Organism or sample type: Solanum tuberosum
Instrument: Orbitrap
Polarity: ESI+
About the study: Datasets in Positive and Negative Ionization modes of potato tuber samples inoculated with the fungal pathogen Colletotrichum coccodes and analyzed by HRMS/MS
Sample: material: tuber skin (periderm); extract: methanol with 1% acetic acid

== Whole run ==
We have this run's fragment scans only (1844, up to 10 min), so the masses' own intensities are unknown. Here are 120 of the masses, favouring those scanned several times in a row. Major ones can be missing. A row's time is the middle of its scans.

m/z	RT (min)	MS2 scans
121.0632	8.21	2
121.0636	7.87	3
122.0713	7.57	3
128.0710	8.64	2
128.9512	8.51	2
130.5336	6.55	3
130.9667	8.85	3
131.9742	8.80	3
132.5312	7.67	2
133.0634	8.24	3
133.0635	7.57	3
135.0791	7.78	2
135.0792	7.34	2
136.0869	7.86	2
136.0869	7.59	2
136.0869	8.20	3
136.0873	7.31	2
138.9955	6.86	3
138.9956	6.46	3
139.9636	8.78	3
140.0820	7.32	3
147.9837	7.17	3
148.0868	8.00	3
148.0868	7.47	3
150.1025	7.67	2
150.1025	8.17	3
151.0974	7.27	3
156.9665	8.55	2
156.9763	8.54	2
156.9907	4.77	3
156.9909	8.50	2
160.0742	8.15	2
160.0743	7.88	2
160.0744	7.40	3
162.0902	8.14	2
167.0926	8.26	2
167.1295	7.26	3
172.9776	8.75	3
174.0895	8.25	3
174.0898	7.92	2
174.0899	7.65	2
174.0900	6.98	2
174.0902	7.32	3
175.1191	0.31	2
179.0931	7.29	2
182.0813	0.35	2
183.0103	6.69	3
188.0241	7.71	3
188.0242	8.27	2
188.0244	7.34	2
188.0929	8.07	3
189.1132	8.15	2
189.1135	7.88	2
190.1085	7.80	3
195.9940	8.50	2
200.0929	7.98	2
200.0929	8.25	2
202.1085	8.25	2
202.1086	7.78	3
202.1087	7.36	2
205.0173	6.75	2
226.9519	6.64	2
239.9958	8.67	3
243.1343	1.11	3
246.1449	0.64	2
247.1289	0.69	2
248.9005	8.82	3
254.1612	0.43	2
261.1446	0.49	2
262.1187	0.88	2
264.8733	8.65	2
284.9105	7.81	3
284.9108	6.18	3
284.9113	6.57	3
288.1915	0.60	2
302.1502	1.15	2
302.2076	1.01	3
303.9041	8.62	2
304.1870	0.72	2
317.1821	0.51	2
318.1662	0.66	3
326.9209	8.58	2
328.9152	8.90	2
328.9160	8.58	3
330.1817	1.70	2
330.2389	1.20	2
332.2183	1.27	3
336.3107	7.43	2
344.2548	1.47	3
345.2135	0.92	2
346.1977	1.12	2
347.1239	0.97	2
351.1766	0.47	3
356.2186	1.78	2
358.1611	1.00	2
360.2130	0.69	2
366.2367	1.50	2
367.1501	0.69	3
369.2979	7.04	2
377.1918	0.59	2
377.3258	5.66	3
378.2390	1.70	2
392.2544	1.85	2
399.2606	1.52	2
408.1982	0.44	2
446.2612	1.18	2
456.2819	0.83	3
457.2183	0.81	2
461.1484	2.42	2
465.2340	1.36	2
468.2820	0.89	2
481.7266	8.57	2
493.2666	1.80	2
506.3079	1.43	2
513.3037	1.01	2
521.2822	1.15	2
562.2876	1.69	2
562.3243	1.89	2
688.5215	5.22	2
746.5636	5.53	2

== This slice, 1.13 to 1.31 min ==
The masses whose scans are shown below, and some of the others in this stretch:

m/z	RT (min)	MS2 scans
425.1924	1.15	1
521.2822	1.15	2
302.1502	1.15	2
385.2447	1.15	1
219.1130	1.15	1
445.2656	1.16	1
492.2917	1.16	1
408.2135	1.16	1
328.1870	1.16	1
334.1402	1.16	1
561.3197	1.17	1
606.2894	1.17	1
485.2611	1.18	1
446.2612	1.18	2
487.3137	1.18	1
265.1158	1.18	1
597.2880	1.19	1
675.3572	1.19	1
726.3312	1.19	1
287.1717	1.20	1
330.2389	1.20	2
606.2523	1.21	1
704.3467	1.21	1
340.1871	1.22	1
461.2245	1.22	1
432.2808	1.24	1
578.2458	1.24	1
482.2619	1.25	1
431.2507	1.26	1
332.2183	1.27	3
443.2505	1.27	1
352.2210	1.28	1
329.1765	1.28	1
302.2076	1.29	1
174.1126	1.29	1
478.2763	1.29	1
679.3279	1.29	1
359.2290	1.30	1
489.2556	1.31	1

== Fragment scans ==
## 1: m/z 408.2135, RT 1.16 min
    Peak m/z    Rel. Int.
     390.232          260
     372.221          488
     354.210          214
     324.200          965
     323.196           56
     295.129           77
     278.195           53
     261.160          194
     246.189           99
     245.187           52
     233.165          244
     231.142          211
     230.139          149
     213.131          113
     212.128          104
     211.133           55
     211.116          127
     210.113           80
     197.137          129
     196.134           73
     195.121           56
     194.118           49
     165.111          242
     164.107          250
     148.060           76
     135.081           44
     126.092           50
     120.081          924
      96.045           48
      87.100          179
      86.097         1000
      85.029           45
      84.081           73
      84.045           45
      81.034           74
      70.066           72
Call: [M+H]+ of C20H29N3O6; a weak lead is Leu-Phe-Glu, CC(C)CC(N)C(=O)NC(Cc1ccccc1)C(=O)NC(CCC(=O)O)C(=O)O or something close to it.
Peak formulas, by exact mass: 70.066 C4H8N+; 81.034 C5H5O+; 84.045 C4H6NO+; 84.081 C5H10N+; 85.029 C4H5O2+; 86.097 C5H12N+; 96.045 C5H6NO+; 120.081 C8H10N+; 126.092 C7H12NO+; 135.081 C9H11O+; 148.060 C5H10NO4+; 164.107 C10H14NO+; 194.118 C11H16NO2+; 196.134 C11H18NO2+; 210.113 C11H16NO3+; 211.133 C12H19O3+; 212.128 C11H18NO3+; 230.139 C11H20NO4+; 233.165 C14H21N2O+; 245.187 C12H25N2O3+; 261.160 C15H21N2O2+; 295.129 C14H19N2O5+; 323.196 C17H27N2O4+

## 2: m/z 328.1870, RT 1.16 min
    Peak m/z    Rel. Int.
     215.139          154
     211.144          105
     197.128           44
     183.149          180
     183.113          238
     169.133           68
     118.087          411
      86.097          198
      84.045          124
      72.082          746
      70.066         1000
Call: Ion C15H26N3O5+, likely [M+H]+ of C15H25N3O5; structure open.
Chance of each structure: CC(C)C(NC(=O)C(NC(=O)C1CCC(=O)N1)C(C)C)C(=O)O as [M+H]+ (in silico) (0.16); Glu-Val-Val, CC(C)C(NC(=O)C(NC(=O)C(N)CCC(=O)O)C(C)C)C(=O)O as [M+H-H2O]+ (0.10); none of these (0.74)
Peak formulas, by exact mass: 70.066 C4H8N+; 72.082 C4H10N+; 84.045 C4H6NO+; 86.097 C5H12N+; 118.087 C5H12NO2+; 169.133 C9H17N2O+; 183.113 C9H15N2O2+; 183.149 C10H19N2O+; 197.128 C10H17N2O2+; 211.144 C11H19N2O2+; 215.139 C10H19N2O3+

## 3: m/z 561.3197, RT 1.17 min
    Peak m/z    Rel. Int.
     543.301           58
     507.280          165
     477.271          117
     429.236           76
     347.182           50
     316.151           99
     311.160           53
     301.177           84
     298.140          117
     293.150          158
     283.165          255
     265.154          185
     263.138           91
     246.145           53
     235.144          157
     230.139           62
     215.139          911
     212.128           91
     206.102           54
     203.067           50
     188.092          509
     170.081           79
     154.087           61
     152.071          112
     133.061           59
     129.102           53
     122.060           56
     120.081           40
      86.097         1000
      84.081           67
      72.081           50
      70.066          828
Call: Fragments with one fitting formula: 170.081 C8H12NO3+, 154.087 C8H12NO2+, 152.071 C8H10NO2+, 129.102 C6H13N2O+, 122.060 C7H8NO+, 86.097 C5H12N+, 84.081 C5H10N+, 72.081 C4H10N+. Possible markers: 86.097 (leucine or isoleucine immonium). No formula scored well. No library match.

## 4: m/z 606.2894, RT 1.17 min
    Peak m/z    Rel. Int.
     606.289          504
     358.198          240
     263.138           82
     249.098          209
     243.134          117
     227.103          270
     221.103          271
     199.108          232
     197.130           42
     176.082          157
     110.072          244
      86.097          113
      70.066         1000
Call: Fragments with one fitting formula: 110.072 C5H8N3+, 86.097 C5H12N+. Possible markers: 110.072 (histidine immonium). No formula scored well. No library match.

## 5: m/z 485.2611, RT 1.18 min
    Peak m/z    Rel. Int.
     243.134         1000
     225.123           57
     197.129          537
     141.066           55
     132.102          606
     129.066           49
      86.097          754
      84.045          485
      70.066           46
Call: Best ion formula, uncertain: C22H37N4O8+. Class: Carboxylic acids and derivatives.
Peak formulas, by exact mass: 70.066 C4H8N+; 84.045 C4H6NO+; 86.097 C5H12N+; 129.066 C5H9N2O2+; 132.102 C6H14NO2+; 141.066 C6H9N2O2+; 197.129 C10H17N2O2+; 225.123 C11H17N2O3+; 243.134 C11H19N2O4+

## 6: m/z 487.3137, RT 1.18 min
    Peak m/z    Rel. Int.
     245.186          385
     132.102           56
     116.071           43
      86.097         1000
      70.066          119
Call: Best ion formula, uncertain: C23H43N4O7+. The call may need more than this one scan.
Peak formulas, by exact mass: 70.066 C4H8N+; 86.097 C5H12N+; 116.071 C5H10NO2+; 132.102 C6H14NO2+; 245.186 C12H25N2O3+

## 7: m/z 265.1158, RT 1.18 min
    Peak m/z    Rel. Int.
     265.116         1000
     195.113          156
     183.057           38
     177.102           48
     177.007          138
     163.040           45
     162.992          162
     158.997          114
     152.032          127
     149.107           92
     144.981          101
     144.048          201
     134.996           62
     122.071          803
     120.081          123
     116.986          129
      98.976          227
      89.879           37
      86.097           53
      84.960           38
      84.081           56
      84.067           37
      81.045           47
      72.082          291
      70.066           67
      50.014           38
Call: Composition C11H18N2NaO4+; not identified further. This ion alone may not settle the call.

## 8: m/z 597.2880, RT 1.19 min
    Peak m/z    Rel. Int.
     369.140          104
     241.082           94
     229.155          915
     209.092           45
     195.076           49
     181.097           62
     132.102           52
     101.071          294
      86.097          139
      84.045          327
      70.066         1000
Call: Ion C26H41N6O10+, likely [M+H]+ of C26H40N6O10; structure open.
Peak formulas, by exact mass: 70.066 C4H8N+; 84.045 C4H6NO+; 86.097 C5H12N+; 101.071 C4H9N2O+; 132.102 C6H14NO2+; 181.097 C9H13N2O2+; 195.076 C9H11N2O3+; 209.092 C10H13N2O3+; 229.155 C11H21N2O3+; 241.082 C10H13N2O5+; 369.140 C15H21N4O7+

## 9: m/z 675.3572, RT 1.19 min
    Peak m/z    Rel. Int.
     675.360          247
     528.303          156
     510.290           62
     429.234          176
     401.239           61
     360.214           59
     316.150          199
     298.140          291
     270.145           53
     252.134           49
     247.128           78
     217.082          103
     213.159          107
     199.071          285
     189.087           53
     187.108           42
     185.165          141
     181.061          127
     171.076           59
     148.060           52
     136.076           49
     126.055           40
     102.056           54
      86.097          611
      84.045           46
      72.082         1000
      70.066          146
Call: Best ion formula, uncertain: C29H51N6O12+.
Chance of each structure for C29H50N6O12 [M+H]+: CC(C)CC(NC(=O)C(N)CC(=O)O)C(=O)NC(CCC(=O)O)C(=O)NC(C(=O)NC(C(=O)NC(C(=O)O)C(C)O)C(C)C)C(C)C (0.14); CCC(C)C(NC(=O)C(N)C(C)C)C(=O)NC(CC(=O)O)C(=O)NC(CC(C)C)C(=O)NC(CO)C(=O)NC(CCC(=O)O)C(=O)O (in silico) (0.04); CCC(C)C(N)C(=O)NC(CO)C(=O)NC(CCC(=O)O)C(=O)NC(C(=O)NC(CC(=O)O)C(=O)NC(C(=O)O)C(C)CC)C(C)C (in silico) (0.03); none of these (0.79)
Peak formulas, by exact mass: 70.066 C4H8N+; 72.082 C4H10N+; 84.045 C4H6NO+; 86.097 C5H12N+; 102.056 C4H8NO2+; 126.055 C6H8NO2+; 136.076 C8H10NO+; 148.060 C5H10NO4+; 171.076 C7H11N2O3+; 181.061 C8H9N2O3+; 185.165 C10H21N2O+; 187.108 C8H15N2O3+; 189.087 C7H13N2O4+; 199.071 C8H11N2O4+; 213.159 C11H21N2O2+; 217.082 C8H13N2O5+; 252.134 C12H18N3O3+; 270.145 C12H20N3O4+; 298.140 C13H20N3O5+; 316.150 C13H22N3O6+; 360.214 C16H30N3O6+; 675.360 precursor

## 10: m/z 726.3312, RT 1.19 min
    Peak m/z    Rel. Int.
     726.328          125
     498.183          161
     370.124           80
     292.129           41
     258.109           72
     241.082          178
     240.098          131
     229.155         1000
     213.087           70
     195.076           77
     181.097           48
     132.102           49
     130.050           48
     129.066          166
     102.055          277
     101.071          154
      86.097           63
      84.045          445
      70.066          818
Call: Fragments with one fitting formula: 129.066 C5H9N2O2+, 102.055 C4H8NO2+, 101.071 C4H9N2O+, 86.097 C5H12N+, 84.045 C4H6NO+. Possible markers: 84.045 (glutamate or glutamine fragment). No formula scored well. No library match.

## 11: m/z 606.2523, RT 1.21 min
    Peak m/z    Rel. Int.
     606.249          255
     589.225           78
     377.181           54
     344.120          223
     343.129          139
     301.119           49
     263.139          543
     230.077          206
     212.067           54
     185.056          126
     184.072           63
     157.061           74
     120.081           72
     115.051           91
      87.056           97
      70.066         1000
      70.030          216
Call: Fragments with one fitting formula: 157.061 C6H9N2O3+, 120.081 C8H10N+, 115.051 C4H7N2O2+, 87.056 C3H7N2O+. No formula scored well. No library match.

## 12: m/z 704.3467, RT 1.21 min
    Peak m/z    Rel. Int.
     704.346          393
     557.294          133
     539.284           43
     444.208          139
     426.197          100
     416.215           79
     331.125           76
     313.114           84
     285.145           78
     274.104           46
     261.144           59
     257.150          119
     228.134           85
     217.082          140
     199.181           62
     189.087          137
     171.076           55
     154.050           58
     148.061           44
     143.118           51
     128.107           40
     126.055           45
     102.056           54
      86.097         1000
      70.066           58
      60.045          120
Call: Fragments with one fitting formula: 171.076 C7H11N2O3+, 154.050 C7H8NO3+, 143.118 C7H15N2O+, 102.056 C4H8NO2+, 86.097 C5H12N+. Possible markers: 86.097 (leucine or isoleucine immonium). No formula scored well. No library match.

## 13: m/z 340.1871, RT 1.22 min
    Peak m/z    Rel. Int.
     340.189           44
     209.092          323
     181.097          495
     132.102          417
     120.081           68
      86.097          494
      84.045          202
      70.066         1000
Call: [M+H]+ of C16H25N3O5; a weak lead is CCC(C)C(NC(=O)C1CCC(=O)N1)C(=O)N1CCCC1C(=O)O or something close to it.
Chance of each structure for C16H25N3O5 [M+H]+: CCC(C)C(NC(=O)C1CCC(=O)N1)C(=O)N1CCCC1C(=O)O (0.06); CC(C)CC(NC(=O)C1CCCN1C(=O)C1CCC(=O)N1)C(=O)O (in silico) (0.03); CCC(C)C(NC(=O)C1CCCN1C(=O)C1CCC(=O)N1)C(=O)O (in silico) (0.03); none of these (0.88)
Peak formulas, by exact mass: 70.066 C4H8N+; 84.045 C4H6NO+; 86.097 C5H12N+; 120.081 C8H10N+; 132.102 C6H14NO2+; 181.097 C9H13N2O2+; 209.092 C10H13N2O3+; 340.189 precursor

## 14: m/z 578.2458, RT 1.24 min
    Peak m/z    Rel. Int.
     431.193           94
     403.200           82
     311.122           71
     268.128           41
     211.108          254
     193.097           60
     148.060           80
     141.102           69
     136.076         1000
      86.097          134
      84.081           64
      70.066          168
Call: Best ion formula, uncertain: C26H36N5O10+.
Peak formulas, by exact mass: 70.066 C4H8N+; 84.081 C5H10N+; 86.097 C5H12N+; 136.076 C8H10NO+; 141.102 C7H13N2O+; 148.060 C5H10NO4+; 193.097 C10H13N2O2+; 211.108 C10H15N2O3+

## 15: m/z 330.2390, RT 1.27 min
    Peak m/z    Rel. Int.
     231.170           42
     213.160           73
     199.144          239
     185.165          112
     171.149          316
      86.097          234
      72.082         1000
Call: Ion C16H32N3O4+, likely [M+H]+ of C16H31N3O4; structure open.
Chance of each structure for C16H31N3O4 [M+H]+: Val-Val-Leu, CC(C)CC(NC(=O)C(NC(=O)C(N)C(C)C)C(C)C)C(=O)O (0.29); Val-Val-Ile, CCC(C)C(NC(=O)C(NC(=O)C(N)C(C)C)C(C)C)C(=O)O (0.18); none of these (0.53)
Peak formulas, by exact mass: 72.082 C4H10N+; 86.097 C5H12N+; 171.149 C9H19N2O+; 185.165 C10H21N2O+; 199.144 C10H19N2O2+; 213.160 C11H21N2O2+; 231.170 C11H23N2O3+

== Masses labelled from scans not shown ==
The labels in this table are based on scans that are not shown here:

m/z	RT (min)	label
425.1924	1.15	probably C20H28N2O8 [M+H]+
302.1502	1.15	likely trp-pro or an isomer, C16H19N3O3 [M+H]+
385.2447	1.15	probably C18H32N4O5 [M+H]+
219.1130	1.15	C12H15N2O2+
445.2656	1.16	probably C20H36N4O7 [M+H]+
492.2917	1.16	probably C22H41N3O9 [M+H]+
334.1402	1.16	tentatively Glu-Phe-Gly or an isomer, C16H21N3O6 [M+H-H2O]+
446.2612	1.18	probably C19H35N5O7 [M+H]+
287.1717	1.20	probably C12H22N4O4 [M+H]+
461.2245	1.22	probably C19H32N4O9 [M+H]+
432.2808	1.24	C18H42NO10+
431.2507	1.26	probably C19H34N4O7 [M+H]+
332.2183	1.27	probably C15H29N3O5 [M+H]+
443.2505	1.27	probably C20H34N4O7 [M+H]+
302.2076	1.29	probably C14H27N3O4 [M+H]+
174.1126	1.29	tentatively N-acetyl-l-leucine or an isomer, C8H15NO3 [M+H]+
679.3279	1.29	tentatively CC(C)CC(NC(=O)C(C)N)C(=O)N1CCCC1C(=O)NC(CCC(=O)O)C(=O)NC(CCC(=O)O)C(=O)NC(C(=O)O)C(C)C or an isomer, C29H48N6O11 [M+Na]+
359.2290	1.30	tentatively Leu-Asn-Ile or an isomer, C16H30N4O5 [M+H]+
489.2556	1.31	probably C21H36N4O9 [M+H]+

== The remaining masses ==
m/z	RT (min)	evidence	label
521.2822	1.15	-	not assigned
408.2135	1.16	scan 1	tentatively Leu-Phe-Glu or an isomer, C20H29N3O6 [M+H]+
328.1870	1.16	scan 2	probably C15H25N3O5 [M+H]+
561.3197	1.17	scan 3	not assigned
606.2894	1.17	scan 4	not assigned
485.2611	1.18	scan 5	tentatively C22H37N4O8+
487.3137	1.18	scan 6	tentatively C23H43N4O7+
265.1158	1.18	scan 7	probably C11H18N2NaO4+
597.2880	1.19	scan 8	probably C26H40N6O10 [M+H]+
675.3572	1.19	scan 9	tentatively C29H51N6O12+
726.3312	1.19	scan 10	not assigned
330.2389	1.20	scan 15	probably C16H31N3O4 [M+H]+
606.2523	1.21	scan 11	not assigned
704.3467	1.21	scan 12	not assigned
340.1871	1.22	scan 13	tentatively CCC(C)C(NC(=O)C1CCC(=O)N1)C(=O)N1CCCC1C(=O)O or an isomer, C16H25N3O5 [M+H]+
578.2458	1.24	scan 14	tentatively C26H36N5O10+
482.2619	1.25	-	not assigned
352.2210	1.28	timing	probably [M+Na]+ of the molecule that gives 330.2389 (C16H31N3O4)
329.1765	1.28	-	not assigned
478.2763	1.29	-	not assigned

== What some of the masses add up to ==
- At 1.20 min, 2 masses probably come from one molecule, C16H31N3O4: 330.2389 [M+H]+ and 352.2210 [M+Na]+.